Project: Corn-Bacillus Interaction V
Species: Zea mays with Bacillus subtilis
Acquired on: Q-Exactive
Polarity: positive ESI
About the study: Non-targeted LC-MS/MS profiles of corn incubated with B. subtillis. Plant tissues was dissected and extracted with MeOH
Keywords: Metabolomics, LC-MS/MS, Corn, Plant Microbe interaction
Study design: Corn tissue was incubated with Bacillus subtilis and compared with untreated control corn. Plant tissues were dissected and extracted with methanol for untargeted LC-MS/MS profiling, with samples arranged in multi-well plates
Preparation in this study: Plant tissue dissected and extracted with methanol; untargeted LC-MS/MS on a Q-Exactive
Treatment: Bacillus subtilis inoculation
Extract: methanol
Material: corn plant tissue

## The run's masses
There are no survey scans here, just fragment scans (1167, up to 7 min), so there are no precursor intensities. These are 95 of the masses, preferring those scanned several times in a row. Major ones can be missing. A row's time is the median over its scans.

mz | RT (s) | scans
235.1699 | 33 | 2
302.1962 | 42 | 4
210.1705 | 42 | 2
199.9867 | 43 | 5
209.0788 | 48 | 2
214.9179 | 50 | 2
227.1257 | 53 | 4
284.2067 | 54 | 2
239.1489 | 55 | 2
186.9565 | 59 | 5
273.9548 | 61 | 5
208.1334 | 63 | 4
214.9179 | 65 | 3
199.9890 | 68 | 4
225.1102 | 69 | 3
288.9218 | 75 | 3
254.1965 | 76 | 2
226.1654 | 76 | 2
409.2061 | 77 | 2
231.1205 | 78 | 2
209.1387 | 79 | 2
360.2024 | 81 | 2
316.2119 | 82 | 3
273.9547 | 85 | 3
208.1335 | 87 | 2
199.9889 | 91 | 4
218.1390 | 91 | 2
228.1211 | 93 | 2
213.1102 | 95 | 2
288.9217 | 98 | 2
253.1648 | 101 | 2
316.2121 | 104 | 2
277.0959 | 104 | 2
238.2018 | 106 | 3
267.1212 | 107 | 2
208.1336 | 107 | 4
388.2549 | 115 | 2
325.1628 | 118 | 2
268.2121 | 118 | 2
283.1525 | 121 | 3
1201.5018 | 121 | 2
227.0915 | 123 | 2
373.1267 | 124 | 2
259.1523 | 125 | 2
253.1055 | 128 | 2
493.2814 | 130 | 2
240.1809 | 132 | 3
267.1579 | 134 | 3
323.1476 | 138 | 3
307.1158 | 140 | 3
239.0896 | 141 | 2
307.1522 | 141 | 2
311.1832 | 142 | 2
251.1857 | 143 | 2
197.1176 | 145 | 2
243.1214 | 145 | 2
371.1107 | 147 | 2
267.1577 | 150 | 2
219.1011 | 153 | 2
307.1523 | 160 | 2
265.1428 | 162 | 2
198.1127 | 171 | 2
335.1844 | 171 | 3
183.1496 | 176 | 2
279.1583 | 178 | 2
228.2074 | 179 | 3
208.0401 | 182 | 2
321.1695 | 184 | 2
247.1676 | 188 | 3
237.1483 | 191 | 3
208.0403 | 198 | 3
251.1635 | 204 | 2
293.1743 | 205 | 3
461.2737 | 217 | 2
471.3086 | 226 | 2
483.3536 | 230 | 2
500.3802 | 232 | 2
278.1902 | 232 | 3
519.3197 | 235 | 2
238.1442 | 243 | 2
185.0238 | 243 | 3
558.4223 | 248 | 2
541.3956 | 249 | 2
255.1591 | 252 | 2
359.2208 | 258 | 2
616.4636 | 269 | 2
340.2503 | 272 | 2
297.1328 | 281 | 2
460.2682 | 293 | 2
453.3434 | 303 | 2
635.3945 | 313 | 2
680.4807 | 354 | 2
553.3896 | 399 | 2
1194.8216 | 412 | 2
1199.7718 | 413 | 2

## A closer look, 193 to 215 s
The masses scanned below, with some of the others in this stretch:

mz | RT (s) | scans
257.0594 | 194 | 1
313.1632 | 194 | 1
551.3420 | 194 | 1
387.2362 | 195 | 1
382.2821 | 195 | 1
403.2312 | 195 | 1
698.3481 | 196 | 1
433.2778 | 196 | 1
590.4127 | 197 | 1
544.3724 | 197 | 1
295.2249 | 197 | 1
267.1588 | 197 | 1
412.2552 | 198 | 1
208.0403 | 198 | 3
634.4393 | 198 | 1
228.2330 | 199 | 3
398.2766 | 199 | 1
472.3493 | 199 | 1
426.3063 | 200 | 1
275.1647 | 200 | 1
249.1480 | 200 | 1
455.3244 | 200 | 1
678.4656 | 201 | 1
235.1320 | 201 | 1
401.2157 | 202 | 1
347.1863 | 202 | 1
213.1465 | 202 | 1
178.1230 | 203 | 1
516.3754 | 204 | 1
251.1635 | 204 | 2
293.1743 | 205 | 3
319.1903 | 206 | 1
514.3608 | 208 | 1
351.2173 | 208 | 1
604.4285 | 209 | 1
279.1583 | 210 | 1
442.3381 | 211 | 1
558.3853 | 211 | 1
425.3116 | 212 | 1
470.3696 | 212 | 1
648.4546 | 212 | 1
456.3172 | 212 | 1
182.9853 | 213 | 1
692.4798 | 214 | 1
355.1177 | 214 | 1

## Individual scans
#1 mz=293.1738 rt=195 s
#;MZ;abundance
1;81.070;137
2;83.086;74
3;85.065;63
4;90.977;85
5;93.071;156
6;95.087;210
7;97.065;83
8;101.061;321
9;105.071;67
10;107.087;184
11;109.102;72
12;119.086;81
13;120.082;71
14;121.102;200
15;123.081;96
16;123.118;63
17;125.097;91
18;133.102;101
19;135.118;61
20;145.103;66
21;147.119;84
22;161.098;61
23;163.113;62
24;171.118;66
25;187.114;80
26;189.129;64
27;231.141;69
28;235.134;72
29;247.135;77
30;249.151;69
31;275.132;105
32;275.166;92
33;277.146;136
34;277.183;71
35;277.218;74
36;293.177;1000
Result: Small ions: 135.118 C10H15+, 133.102 C10H13+, 125.097 C8H13O+, 123.118 C9H15+, 123.081 C8H11O+, 121.102 C9H13+, 120.082 C8H10N+, 119.086 C9H11+, 109.102 C8H13+, 107.087 C8H11+, 105.071 C8H9+, 101.061 C5H9O2+, 97.065 C6H9O+, 95.087 C7H11+, 93.071 C7H9+, 85.065 C5H9O+, 83.086 C6H11+, 81.070 C6H9+. No formula scored well. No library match.

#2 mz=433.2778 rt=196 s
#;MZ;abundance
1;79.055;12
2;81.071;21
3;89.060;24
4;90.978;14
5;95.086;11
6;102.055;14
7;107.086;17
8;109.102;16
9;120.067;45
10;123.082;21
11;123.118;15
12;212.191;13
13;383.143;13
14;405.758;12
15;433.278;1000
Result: Ion formula C20H42NaO8+; adduct and structure open. This ion alone may not settle the call.

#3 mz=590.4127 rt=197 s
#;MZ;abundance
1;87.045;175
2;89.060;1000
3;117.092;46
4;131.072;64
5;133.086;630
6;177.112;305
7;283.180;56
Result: Ion C27H60NO12+, likely [M+NH4]+ of C27H56O12; structure open. Class: Organooxygen compounds.
Candidates for C27H56O12 [M+NH4]+, with the chance of each:
CC(CO)OCC(C)OCC(C)OCC(C)OCC(C)OCCOCCOCCOCCOCCOCCO (in silico) (13%)
CCC(C)COCCOCCOCCOCCOCCOCCOCCOCCOCCOCCOCCO (7%)
CCCCCOCCOCCOCCOCCOCCOCCOCCOCCOCCOCCOCCO (3%)
not listed (77%)
Peaks:
87.045 = C4H7O2+
89.060 = C4H9O2+
117.092 = C6H13O2+
133.086 = C6H13O3+
177.112 = C8H17O4+

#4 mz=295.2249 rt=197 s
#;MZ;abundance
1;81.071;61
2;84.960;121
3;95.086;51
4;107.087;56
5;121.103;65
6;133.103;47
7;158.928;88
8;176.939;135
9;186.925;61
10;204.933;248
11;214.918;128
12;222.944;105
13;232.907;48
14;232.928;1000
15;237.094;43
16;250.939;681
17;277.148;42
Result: Small ions: 95.086 C7H11+, 81.071 C6H9+. No formula scored well. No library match.

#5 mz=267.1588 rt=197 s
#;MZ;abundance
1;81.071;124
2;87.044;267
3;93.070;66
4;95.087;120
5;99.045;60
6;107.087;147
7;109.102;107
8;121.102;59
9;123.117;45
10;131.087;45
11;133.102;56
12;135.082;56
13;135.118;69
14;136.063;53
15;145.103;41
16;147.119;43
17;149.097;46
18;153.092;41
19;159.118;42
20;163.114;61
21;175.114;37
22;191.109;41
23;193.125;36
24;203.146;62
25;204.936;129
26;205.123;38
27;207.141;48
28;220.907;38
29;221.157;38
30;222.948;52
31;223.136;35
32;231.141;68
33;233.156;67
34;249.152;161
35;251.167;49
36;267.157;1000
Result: Mass differences fit C5H8O4 to 135.118. Small ions: 135.118 C10H15+, 135.082 C9H11O+, 133.102 C10H13+, 131.087 C10H11+, 123.117 C9H15+, 121.102 C9H13+, 109.102 C8H13+, 99.045 C5H7O2+, 95.087 C7H11+, 93.070 C7H9+, 87.044 C4H7O2+, 81.071 C6H9+. No formula scored well. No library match.

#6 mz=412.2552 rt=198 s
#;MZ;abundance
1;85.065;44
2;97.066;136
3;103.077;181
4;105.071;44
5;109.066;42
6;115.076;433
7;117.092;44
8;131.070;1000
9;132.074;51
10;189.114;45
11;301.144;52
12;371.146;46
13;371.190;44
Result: Tentative formulas, best first: C18H38NO9+ 0.52. If right, neutral C18H34O9, [M+NH4]+. Assuming C18H38NO9+: peaks explained: 131.070 C6H11O3+, 117.092 C6H13O2+, 115.076 C6H11O2+, 109.066 C7H9O+, 105.071 C8H9+, 103.077 C5H11O2+, 97.066 C6H9O+, 85.065 C5H9O+. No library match.

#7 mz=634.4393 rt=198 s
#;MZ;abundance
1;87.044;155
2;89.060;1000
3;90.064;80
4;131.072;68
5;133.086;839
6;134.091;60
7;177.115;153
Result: Ion formula probably C29H64NO13+.
Candidates for C29H60O13 [M+NH4]+, with the chance of each:
CC(CO)OCC(C)OCC(C)OCC(C)OCC(C)OCCOCCOCCOCCOCCOCCOCCO (in silico) (13%)
CCC(C)COCCOCCOCCOCCOCCOCCOCCOCCOCCOCCOCCOCCO (4%)
not listed (83%)
Peaks:
87.044 = C4H7O2+
89.060 = C4H9O2+
133.086 = C6H13O3+
177.115 = C11H15NO+•

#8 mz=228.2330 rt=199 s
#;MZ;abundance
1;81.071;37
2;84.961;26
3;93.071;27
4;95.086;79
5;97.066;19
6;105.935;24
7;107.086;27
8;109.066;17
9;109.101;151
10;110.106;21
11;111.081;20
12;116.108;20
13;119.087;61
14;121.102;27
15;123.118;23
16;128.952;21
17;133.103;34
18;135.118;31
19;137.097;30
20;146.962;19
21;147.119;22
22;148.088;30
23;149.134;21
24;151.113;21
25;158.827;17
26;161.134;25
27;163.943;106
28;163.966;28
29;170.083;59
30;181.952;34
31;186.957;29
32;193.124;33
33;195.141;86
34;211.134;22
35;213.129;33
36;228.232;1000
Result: Ion formula C14H30NO+; adduct and structure open. This scan alone may not settle the call.

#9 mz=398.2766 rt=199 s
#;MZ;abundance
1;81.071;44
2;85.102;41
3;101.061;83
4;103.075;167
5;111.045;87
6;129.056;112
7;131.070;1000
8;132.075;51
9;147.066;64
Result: Ion C18H40NO8+, likely [M+NH4]+ of C18H36O8; structure open. This scan alone may not settle the call.
Candidates for C18H36O8 [M+NH4]+, with the chance of each:
CC(O)COC(C)COC(C)COC(C)COC(C)COC(C)C(=O)O (in silico) (11%)
CC(O)COC(C)COC(C)COC(C)C(=O)OC(C)COC(C)CO (4%)
not listed (85%)
Peaks:
81.071 = C6H9+
85.102 = C6H13+
101.061 = C5H9O2+
103.075 = C5H11O2+
111.045 = C6H7O2+
131.070 = C6H11O3+
147.066 = C6H11O4+

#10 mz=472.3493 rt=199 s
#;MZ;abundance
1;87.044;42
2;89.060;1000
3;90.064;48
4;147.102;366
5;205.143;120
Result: Ion C22H50NO9+, likely [M+NH4]+ of C22H46O9; structure open. Class: Organooxygen compounds.
Candidates for C22H46O9 [M+NH4]+, with the chance of each:
CC(CO)OCC(C)OCC(C)OCC(C)OCC(C)OCC(C)OCCOCCO (in silico) (14%)
not listed (86%)
Peaks:
87.044 = C4H7O2+
89.060 = C4H9O2+
147.102 = C7H15O3+
205.143 = C10H21O4+

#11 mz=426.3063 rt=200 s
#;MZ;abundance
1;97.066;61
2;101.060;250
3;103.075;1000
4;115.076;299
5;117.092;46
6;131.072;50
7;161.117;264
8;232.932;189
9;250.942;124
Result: Tentative formulas, best first: C20H44NO8+ 0.51; C24H44NO3S+ 0.08. If right, neutral C20H40O8, [M+NH4]+. Assuming C20H44NO8+: assigned product ions: 161.117 C8H17O3+, 117.092 C6H13O2+, 115.076 C6H11O2+, 103.075 C5H11O2+, 101.060 C5H9O2+, 97.066 C6H9O+. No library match.

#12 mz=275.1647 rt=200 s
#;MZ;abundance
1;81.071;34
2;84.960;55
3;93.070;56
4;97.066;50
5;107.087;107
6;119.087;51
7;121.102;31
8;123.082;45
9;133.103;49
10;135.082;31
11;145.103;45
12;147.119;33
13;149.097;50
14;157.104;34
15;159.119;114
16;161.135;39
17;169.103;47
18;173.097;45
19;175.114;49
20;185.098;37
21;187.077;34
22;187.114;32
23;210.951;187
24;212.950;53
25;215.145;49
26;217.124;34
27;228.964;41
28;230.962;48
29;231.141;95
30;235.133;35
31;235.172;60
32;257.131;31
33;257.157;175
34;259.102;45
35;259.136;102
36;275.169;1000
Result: Small ions: 149.097 C10H13O+, 123.082 C8H11O+, 121.102 C9H13+, 119.087 C9H11+, 107.087 C8H11+, 93.070 C7H9+, 81.071 C6H9+. No formula scored well. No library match.

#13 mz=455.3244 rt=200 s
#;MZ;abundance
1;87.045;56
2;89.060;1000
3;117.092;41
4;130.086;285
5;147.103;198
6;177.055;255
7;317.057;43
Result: Elutes with scan 10, and the two masses fit one molecule, C22H46O9, as [M+NH4]+ there and [M+H]+ here. That would make the ion C22H47O9+.
Peaks:
87.045 = C4H7O2+
89.060 = C4H9O2+
117.092 = C6H13O2+
177.055 = C10H9O3+

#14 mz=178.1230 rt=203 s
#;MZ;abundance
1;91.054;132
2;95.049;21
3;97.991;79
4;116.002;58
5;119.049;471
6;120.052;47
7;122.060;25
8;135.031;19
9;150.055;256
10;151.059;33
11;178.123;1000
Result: Ion formula C11H16NO+; adduct and structure open.
Peaks:
91.054 = C7H7+
95.049 = C6H7O+
119.049 = C8H7O+
122.060 = C7H8NO+
178.123 = C11H16NO+ precursor

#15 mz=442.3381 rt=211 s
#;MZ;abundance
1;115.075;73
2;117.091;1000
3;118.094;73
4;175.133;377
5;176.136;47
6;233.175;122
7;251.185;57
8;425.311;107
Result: Likely PPG (7), CC(O)COC(C)COC(C)COC(C)COC(C)COC(C)COC(C)CO (C21H44O8, [M+NH4]+). Class: Organooxygen compounds.
Candidates for C21H44O8 [M+NH4]+, with the chance of each:
PPG (7), CC(O)COC(C)COC(C)COC(C)COC(C)COC(C)COC(C)CO (76%)
CC(O)COCC(C)OCC(C)OCC(C)OCC(C)OCC(C)OCC(C)O (4%)
not listed (20%)
Peaks:
115.075 = C6H11O2+
117.091 = C6H13O2+
175.133 = C9H19O3+
233.175 = C12H25O4+
251.185 = C12H27O5+
425.311 = C21H45O8+

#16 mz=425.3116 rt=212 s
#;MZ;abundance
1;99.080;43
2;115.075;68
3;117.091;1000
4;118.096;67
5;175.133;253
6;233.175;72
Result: Appears at about the same time as scan 15, and the two masses fit one molecule, C21H44O8, as [M+NH4]+ there and [M+H]+ here. Tentatively PPG (7), CC(O)COC(C)COC(C)COC(C)COC(C)COC(C)COC(C)CO (C21H44O8, [M+H]+). Class: Organooxygen compounds.
Candidates for C21H44O8 [M+H]+, with the chance of each:
PPG (7), CC(O)COC(C)COC(C)COC(C)COC(C)COC(C)COC(C)CO (68%)
CC(O)COCC(C)OCC(C)OCC(C)OCC(C)OCC(C)OCC(C)O (7%)
OCCCOCCCOCCCOCCCOCCCOCCCOCCCO (6%)
not listed (19%)
Peaks:
99.080 = C6H11O+
115.075 = C6H11O2+
117.091 = C6H13O2+
175.133 = C9H19O3+
233.175 = C12H25O4+

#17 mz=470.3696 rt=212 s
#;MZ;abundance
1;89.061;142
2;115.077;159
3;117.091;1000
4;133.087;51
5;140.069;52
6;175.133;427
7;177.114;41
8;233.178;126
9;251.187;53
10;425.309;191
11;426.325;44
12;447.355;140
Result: Ion C23H52NO8+, likely [M+NH4]+ of C23H48O8; structure open.
Candidates for C23H48O8 [M+NH4]+, with the chance of each:
CCOCC(C)OCC(C)OCC(C)OCC(C)OCC(C)OCC(C)OCC(C)O (36%)
CCOC(C)COC(C)COC(C)COC(C)COC(C)COC(C)COC(C)CO (10%)
COCC(C)OCC(C)OCC(C)OCC(C)OCC(C)OCC(C)OCC(C)OC (4%)
not listed (50%)
Peaks:
89.061 = C4H9O2+
117.091 = C6H13O2+
175.133 = C9H19O3+
233.178 = C15H23NO+•
251.187 = C12H27O5+
425.309 = C21H45O8+

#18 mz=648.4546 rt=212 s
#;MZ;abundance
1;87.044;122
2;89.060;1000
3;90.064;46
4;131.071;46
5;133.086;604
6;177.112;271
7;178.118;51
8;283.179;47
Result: Ion C30H66NO13+, likely [M+NH4]+ of C30H62O13; structure open. Class: Organooxygen compounds.
Candidates for C30H62O13 [M+NH4]+, with the chance of each:
CC(CO)OCC(C)OCC(C)OCC(C)OCC(C)OCC(C)OCCOCCOCCOCCOCCOCCO (in silico) (10%)
CCCCCCOCCOCCOCCOCCOCCOCCOCCOCCOCCOCCOCCOCCO (3%)
not listed (87%)
Peaks:
87.044 = C4H7O2+
89.060 = C4H9O2+
131.071 = C6H11O3+
133.086 = C6H13O3+
177.112 = C8H17O4+

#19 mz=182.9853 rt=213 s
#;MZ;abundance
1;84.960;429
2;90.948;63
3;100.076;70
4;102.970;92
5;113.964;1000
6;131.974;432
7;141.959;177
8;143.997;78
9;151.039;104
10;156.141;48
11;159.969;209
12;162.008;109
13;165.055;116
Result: Reads as inorganic or metal-containing ion.

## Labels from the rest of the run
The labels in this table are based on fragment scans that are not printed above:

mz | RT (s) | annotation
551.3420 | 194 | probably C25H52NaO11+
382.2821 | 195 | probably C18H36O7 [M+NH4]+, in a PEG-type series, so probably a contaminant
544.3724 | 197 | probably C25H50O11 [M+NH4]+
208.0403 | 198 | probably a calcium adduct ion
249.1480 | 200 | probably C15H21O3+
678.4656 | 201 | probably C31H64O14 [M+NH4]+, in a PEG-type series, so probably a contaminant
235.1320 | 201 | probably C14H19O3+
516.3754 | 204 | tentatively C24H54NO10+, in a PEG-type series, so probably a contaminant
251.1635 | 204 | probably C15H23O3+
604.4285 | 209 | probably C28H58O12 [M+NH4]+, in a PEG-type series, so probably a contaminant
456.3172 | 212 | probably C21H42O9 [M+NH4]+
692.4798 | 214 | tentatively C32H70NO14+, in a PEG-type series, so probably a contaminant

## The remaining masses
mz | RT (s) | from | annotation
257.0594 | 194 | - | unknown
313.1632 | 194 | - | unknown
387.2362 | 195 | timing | probably [M+Na]+ of the molecule that gives 382.2821 (C18H36O7), in a PEG-type series, so probably a contaminant
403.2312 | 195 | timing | probably [M+Na]+ of the molecule that gives 398.2766 (C18H36O8)
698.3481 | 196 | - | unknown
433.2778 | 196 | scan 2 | probably C20H42NaO8+
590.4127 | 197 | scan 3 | probably C27H56O12 [M+NH4]+, in a PEG-type series, so probably a contaminant
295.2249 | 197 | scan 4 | unknown
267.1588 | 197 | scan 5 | unknown
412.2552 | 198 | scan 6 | unknown
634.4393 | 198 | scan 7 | tentatively C29H64NO13+, in a PEG-type series, so probably a contaminant
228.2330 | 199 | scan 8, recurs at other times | probably C14H30NO+ (perhaps background, or a peak's tail)
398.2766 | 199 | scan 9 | probably C18H36O8 [M+NH4]+
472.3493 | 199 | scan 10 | probably C22H46O9 [M+NH4]+, in a PEG-type series, so probably a contaminant
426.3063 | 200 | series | likely a PEG-type polymer or detergent, in a series 44.026 Da apart in neutral mass
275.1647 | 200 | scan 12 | unknown
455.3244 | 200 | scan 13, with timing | probably [M+H]+ of the molecule that gives 472.3493 (C22H46O9), in a PEG-type series, so probably a contaminant
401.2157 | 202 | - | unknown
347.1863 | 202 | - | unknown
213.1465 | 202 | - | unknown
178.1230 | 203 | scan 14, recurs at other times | C11H16NO+ (perhaps background, or a peak's tail)
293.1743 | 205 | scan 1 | unknown
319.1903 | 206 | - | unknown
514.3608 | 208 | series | likely a PEG-type polymer or detergent, in a series 44.026 Da apart in neutral mass
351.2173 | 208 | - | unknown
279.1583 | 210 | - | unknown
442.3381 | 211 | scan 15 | likely PPG (7), C21H44O8 [M+NH4]+, usually a lab contaminant
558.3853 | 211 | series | likely a PEG-type polymer or detergent, in a series 44.026 Da apart in neutral mass
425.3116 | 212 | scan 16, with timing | probably [M+H]+ of the molecule that gives 442.3381 (likely PPG (7)), usually a lab contaminant
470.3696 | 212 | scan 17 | probably C23H48O8 [M+NH4]+
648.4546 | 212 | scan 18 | probably C30H62O13 [M+NH4]+, in a PEG-type series, so probably a contaminant
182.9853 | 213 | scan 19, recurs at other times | probably an inorganic or metal-containing ion (perhaps background, or a peak's tail)
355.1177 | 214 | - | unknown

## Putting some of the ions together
- At 195 s, 2 masses probably come from one molecule, C18H36O7, in a PEG-type series, so probably a contaminant: 382.2821 [M+NH4]+ and 387.2362 [M+Na]+.
- At 199 s, 2 masses probably come from one molecule, C18H36O8: 398.2766 [M+NH4]+ and 403.2312 [M+Na]+.
- At 199 s, 2 masses probably come from one molecule, C22H46O9, in a PEG-type series, so probably a contaminant: 472.3493 [M+NH4]+ and 455.3244 [M+H]+.
- At 211 s, 2 masses probably come from one molecule, likely PPG (7) (C21H44O8), usually a lab contaminant: 442.3381 [M+NH4]+ and 425.3116 [M+H]+.